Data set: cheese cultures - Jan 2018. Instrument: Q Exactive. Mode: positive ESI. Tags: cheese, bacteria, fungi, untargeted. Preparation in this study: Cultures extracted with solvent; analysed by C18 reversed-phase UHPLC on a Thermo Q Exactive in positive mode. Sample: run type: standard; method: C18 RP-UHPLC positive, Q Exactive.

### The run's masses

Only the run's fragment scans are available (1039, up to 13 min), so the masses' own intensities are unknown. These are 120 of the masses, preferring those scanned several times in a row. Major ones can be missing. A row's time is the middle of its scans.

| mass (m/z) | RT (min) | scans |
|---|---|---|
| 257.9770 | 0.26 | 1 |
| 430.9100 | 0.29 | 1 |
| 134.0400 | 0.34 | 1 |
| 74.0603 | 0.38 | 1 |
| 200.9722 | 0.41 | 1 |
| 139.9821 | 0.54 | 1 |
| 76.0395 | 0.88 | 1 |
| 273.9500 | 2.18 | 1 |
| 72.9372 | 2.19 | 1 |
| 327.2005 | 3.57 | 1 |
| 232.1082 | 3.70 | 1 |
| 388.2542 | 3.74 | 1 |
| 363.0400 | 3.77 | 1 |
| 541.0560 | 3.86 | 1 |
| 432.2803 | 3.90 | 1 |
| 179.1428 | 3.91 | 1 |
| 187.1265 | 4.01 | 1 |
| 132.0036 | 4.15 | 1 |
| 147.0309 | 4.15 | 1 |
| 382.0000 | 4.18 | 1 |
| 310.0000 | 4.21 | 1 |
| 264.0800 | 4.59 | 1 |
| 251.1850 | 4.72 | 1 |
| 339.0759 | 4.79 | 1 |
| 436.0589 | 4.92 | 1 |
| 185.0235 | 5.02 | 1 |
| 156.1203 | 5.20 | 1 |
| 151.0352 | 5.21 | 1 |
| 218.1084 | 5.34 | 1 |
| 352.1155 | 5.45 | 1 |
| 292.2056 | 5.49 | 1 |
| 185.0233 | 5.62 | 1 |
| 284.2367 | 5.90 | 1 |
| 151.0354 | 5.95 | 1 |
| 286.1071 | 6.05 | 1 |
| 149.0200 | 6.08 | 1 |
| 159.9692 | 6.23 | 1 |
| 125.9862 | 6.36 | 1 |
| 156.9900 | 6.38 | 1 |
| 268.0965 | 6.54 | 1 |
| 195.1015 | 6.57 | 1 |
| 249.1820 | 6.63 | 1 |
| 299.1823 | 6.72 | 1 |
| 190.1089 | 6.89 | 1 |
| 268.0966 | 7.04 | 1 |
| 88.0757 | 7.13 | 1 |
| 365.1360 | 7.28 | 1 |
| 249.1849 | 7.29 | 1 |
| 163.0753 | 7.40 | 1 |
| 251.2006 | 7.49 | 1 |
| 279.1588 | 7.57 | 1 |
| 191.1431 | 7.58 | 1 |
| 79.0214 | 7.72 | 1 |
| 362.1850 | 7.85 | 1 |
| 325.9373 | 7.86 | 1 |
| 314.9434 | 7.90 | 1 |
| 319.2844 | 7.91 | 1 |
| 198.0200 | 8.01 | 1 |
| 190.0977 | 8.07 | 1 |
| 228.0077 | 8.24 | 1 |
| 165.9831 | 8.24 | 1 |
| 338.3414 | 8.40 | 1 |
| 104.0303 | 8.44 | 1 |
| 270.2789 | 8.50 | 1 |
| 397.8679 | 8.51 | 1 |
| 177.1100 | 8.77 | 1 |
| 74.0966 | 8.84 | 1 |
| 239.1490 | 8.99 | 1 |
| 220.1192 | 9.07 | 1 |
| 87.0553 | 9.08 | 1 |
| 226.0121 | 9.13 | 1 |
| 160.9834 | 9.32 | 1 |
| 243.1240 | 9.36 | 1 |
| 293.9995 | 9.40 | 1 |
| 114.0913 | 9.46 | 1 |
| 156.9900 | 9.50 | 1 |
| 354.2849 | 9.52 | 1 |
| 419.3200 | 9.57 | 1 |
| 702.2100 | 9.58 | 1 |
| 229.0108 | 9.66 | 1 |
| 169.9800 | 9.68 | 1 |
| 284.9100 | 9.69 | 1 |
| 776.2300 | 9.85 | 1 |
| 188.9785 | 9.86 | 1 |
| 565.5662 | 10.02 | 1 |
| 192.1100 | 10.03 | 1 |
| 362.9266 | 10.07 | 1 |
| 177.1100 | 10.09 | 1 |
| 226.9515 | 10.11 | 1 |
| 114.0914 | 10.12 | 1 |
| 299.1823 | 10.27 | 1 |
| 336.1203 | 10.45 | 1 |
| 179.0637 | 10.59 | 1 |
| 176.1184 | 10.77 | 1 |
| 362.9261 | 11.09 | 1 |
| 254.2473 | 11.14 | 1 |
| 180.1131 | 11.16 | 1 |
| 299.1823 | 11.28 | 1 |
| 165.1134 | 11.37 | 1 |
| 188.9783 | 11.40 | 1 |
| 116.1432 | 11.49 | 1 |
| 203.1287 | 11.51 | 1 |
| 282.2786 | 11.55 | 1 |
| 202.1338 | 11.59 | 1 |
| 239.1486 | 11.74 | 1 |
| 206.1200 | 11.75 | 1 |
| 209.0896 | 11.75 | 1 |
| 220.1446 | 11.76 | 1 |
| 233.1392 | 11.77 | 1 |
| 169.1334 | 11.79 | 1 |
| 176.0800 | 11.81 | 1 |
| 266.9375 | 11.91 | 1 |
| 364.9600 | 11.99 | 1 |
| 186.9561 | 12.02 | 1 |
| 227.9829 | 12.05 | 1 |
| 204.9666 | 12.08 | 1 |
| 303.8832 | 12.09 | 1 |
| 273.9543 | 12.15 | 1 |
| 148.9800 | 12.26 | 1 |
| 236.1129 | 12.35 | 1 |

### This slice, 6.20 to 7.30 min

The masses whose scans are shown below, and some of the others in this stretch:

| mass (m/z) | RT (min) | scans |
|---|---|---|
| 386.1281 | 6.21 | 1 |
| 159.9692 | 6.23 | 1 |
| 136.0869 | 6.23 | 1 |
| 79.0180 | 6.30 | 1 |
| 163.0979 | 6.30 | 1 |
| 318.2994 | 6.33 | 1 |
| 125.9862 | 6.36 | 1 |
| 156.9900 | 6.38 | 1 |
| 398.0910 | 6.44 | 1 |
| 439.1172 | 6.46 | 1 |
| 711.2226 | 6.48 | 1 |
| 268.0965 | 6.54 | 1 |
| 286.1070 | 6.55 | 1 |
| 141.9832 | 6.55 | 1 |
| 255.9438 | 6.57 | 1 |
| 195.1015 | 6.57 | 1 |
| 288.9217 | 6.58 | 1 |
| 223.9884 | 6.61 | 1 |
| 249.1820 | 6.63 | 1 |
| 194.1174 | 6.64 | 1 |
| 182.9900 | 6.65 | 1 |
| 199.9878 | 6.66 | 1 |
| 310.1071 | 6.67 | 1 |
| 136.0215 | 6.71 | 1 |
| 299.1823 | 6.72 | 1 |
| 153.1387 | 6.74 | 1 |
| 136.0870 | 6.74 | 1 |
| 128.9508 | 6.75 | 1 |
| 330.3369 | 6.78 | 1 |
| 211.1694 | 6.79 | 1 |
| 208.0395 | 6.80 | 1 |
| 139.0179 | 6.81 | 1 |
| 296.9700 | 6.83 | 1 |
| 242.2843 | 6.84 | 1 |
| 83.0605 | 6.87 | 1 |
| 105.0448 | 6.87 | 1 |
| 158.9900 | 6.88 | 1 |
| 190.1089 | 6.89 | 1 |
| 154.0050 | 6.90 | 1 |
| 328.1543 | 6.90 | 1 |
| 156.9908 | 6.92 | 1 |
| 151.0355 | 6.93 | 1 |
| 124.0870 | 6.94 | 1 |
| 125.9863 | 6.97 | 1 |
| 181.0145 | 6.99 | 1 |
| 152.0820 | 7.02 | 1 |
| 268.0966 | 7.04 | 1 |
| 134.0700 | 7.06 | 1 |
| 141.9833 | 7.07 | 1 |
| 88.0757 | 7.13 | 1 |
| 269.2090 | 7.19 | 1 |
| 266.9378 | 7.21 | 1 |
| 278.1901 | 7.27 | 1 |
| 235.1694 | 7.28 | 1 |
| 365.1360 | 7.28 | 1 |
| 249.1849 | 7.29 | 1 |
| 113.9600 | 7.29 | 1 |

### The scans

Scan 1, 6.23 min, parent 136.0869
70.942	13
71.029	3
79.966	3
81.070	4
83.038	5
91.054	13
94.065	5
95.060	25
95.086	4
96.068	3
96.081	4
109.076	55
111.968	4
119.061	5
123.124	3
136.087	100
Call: The ion is C7H10N3+.
Peak assignments: m/z 136.087 C7H10N3+ precursor; m/z 119.061 C7H7N2+; m/z 109.076 C6H9N2+; m/z 96.081 C6H10N+; m/z 95.060 C5H7N2+; m/z 94.065 C6H8N+; m/z 81.070 C6H9+

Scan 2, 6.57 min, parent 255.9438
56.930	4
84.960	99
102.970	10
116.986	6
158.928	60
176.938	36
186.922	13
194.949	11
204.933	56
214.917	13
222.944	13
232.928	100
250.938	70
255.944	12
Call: Reads as inorganic or metal-containing ion.

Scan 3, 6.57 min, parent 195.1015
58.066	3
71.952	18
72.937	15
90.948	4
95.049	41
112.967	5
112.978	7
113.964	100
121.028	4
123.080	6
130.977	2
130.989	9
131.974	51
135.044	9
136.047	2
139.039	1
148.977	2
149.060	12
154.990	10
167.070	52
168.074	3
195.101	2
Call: Likely formula C11H14O3 ([M+H]+, ion C11H15O3+). Much of the strong signal is not assigned to this ion.

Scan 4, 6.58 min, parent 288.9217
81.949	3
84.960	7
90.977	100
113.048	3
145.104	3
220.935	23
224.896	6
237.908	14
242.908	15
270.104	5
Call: Reads as inorganic or metal-containing ion.

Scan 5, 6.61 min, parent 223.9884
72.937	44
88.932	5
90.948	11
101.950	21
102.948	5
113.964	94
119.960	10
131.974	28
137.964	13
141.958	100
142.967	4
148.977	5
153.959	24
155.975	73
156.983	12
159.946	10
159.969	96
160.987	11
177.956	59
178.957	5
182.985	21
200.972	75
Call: Reads as inorganic or metal-containing ion.

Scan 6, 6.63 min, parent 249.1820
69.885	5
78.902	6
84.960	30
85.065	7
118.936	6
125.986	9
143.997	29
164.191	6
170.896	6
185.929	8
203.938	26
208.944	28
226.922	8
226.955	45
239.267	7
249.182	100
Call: Reads as inorganic or metal-containing ion.

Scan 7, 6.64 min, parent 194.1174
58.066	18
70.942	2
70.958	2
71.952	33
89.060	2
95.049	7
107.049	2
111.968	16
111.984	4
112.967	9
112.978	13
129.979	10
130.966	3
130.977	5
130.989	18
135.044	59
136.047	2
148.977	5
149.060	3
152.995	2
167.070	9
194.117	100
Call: Likely formula C11H16NO2 ([M]+, ion C11H16NO2+).

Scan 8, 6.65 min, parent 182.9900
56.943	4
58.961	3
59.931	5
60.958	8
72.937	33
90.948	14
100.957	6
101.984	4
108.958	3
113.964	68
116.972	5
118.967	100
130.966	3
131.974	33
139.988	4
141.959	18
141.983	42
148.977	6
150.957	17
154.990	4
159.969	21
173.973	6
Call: Reads as inorganic or metal-containing ion.

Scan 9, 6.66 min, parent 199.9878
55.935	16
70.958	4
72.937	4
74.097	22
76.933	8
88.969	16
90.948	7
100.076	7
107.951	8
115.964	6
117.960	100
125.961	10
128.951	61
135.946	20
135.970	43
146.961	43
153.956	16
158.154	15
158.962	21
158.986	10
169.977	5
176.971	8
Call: Reads as inorganic or metal-containing ion.

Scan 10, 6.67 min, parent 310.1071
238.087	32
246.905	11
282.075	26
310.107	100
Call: Likely formula C18H15NO4 ([M+H]+, ion C18H16NO4+).
Peak assignments: m/z 310.107 C18H16NO4+ precursor; m/z 282.075 C16H12NO4+; m/z 238.087 C15H12NO2+
Structure candidates for C18H15NO4 [M+H]+, most likely first: ethyl 4-(1,3-dioxo-4H-isoquinolin-2-yl)benzoate, CCOC(=O)c1ccc(N2C(=O)Cc3ccccc3C2=O)cc1 (0.18); ethyl 2-(4-hydroxyphenyl)-4-oxoquinoline-1-carboxylate, CCOC(=O)n1c(-c2ccc(O)cc2)cc(=O)c2ccccc21 (0.07); none of these (0.75)

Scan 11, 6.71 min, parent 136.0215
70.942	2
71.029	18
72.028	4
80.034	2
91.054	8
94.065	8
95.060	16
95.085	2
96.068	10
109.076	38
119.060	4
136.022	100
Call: Not annotated.

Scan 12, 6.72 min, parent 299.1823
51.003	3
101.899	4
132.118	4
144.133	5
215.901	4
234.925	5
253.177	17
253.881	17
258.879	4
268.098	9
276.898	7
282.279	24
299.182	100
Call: The ion is C14H28NaO5+. Another ion of the same compound would help confirm this.

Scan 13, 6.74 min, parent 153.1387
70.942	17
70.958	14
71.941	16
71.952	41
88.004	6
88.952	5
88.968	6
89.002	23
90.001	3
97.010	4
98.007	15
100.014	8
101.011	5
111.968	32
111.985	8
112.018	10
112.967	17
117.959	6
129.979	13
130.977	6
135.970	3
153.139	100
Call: Tentative composition C9H17N2+. Another ion of the same compound would help confirm this. Much of the strong signal is not assigned to this ion.

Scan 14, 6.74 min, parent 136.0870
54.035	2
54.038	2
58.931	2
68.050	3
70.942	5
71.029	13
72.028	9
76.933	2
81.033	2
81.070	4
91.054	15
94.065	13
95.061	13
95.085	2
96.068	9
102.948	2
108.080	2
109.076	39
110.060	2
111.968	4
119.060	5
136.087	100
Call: The ion is C7H10N3+.
Peak assignments: m/z 136.087 C7H10N3+ precursor; m/z 119.060 C7H7N2+; m/z 109.076 C6H9N2+; m/z 95.061 C5H7N2+; m/z 94.065 C6H8N+; m/z 81.070 C6H9+; m/z 68.050 C4H6N+; m/z 54.035 C3H4N+

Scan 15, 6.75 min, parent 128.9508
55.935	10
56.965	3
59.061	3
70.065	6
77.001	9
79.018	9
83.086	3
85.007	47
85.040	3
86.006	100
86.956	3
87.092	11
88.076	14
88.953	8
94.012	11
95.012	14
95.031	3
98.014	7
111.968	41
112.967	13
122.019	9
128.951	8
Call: Tentative composition C2H3Cl2O2+. The call may need more than this one scan. Much of the strong signal is not assigned to this ion.

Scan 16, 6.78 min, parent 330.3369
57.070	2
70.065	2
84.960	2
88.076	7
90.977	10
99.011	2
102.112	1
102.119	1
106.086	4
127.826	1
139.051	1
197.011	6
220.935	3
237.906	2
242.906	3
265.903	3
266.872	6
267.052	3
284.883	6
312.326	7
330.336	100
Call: The ion is C20H44NO2+.

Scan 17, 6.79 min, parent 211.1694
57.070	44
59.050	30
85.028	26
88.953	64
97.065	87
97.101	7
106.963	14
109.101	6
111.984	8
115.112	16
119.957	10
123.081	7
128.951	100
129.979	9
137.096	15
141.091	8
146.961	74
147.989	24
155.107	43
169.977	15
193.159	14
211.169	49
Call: Likely formula C13H22O2 ([M+H]+, ion C13H23O2+).

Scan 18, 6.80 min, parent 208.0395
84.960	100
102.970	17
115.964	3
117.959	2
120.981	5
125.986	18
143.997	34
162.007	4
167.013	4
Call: Likely calcium adduct ion: CaC7H10N3O2+.

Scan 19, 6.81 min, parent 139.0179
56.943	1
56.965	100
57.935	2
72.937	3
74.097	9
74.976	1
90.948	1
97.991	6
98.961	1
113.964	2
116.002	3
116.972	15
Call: Reads as inorganic or metal-containing ion.

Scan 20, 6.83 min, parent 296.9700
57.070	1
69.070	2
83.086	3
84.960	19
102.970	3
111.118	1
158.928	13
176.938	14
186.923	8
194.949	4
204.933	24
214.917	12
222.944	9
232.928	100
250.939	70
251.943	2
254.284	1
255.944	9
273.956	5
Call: Reads as inorganic or metal-containing ion.

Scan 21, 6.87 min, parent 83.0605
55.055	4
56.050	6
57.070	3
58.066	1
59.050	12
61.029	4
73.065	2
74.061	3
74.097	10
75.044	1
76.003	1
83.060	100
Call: Tentative composition C4H7N2+.

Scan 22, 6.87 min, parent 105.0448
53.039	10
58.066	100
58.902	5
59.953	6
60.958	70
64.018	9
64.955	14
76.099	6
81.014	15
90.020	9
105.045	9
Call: No annotation.

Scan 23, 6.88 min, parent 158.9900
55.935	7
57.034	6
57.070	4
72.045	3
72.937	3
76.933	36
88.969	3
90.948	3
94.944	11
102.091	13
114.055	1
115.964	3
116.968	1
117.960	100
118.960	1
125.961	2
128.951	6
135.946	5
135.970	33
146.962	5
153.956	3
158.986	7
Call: Reads as inorganic or metal-containing ion.

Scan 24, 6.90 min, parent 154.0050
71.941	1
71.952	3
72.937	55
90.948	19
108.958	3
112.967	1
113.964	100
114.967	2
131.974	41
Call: Reads as inorganic or metal-containing ion.

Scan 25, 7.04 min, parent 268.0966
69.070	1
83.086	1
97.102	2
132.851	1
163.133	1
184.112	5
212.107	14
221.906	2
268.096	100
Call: Tentative composition C16H14NO3+. Likely class: Coumarins and derivatives.
Peak assignments: m/z 268.096 C16H14NO3+ precursor; m/z 212.107 C14H14NO+; m/z 184.112 C13H14N+

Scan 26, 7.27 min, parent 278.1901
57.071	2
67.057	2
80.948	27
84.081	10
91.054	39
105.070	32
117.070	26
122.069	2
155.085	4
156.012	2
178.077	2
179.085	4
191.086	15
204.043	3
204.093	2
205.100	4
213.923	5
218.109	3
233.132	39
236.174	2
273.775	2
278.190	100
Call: The ion is C20H24N+. Likely class: Dibenzocycloheptenes.
Peak assignments: m/z 278.190 C20H24N+ precursor; m/z 233.132 C18H17+; m/z 205.100 C16H13+; m/z 191.086 C15H11+; m/z 179.085 C14H11+; m/z 155.085 C12H11+; m/z 117.070 C9H9+; m/z 105.070 C8H9+; m/z 91.054 C7H7+; m/z 84.081 C5H10N+; m/z 57.071 C4H9+

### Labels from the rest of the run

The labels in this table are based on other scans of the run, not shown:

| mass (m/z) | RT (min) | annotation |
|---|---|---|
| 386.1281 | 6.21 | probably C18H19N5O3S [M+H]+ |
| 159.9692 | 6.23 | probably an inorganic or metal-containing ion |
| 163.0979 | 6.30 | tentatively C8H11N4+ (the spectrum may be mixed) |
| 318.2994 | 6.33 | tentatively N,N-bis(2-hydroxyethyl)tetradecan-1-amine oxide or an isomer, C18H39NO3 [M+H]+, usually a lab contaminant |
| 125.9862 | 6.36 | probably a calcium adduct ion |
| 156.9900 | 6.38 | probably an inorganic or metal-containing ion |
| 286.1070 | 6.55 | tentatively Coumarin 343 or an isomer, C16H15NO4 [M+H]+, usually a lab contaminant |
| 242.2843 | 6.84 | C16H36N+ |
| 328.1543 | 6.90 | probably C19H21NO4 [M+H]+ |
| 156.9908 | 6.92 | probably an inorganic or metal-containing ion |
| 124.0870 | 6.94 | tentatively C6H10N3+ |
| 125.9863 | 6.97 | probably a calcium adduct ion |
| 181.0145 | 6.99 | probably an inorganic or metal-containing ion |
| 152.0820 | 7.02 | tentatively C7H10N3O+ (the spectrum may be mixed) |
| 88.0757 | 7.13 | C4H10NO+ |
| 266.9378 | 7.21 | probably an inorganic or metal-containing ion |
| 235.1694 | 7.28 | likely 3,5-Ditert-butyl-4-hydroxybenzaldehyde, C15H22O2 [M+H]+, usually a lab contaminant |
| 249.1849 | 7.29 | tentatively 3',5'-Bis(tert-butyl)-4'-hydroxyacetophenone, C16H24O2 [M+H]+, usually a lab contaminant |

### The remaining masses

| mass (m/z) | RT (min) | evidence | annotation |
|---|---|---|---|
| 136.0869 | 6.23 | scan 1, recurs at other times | C7H10N3+ (perhaps background, or a peak's tail) |
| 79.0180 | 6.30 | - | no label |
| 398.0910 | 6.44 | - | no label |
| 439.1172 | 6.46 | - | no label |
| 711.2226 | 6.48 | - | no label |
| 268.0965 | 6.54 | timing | probably [M+H-H2O]+ of the molecule that gives 286.1070 (tentatively Coumarin 343 or an isomer), usually a lab contaminant |
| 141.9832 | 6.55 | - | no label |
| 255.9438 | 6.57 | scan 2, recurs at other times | probably an inorganic or metal-containing ion (perhaps background, or a peak's tail) |
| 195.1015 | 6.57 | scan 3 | probably C11H14O3 [M+H]+ (the spectrum may be mixed) |
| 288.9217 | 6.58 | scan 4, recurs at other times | probably an inorganic or metal-containing ion (perhaps background, or a peak's tail) |
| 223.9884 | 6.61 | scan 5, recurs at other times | probably an inorganic or metal-containing ion (perhaps background, or a peak's tail) |
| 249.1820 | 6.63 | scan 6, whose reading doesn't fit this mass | no label |
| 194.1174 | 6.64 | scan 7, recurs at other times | probably C11H16NO2 [M]+ (perhaps background, or a peak's tail) |
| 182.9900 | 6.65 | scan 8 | probably an inorganic or metal-containing ion |
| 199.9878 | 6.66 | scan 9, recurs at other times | probably an inorganic or metal-containing ion (perhaps background, or a peak's tail) |
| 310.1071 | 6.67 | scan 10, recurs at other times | probably C18H15NO4 [M+H]+ (perhaps background, or a peak's tail) |
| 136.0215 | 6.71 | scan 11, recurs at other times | no label (perhaps background, or a peak's tail) |
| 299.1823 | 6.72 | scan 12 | probably C14H28NaO5+ |
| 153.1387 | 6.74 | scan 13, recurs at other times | tentatively C9H17N2+ (the spectrum may be mixed) (perhaps background, or a peak's tail) |
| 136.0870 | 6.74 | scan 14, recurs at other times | C7H10N3+ (perhaps background, or a peak's tail) |
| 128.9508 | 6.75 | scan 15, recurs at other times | tentatively C2H3Cl2O2+ (the spectrum may be mixed) (perhaps background, or a peak's tail) |
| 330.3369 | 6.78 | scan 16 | probably C20H44NO2+ |
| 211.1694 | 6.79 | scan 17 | probably C13H22O2 [M+H]+ |
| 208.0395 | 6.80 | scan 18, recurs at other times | probably a calcium adduct ion (perhaps background, or a peak's tail) |
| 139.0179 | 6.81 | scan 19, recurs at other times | probably an inorganic or metal-containing ion (perhaps background, or a peak's tail) |
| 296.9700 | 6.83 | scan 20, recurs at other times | probably an inorganic or metal-containing ion (perhaps background, or a peak's tail) |
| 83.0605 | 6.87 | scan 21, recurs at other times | tentatively C4H7N2+ (perhaps background, or a peak's tail) |
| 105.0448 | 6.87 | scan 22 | no label |
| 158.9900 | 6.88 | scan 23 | probably an inorganic or metal-containing ion |
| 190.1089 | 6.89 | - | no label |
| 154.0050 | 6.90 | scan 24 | probably an inorganic or metal-containing ion |
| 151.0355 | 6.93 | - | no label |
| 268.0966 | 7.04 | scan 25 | tentatively C16H14NO3+ |
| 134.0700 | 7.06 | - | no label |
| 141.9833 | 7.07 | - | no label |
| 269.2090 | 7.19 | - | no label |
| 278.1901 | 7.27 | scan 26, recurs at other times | C20H24N+ (perhaps background, or a peak's tail) |
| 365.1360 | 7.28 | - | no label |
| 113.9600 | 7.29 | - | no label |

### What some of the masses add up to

- At 6.55 min, 2 masses probably come from one molecule, tentatively Coumarin 343 or an isomer (C16H15NO4), usually a lab contaminant: 286.1070 [M+H]+ and 268.0965 [M+H-H2O]+.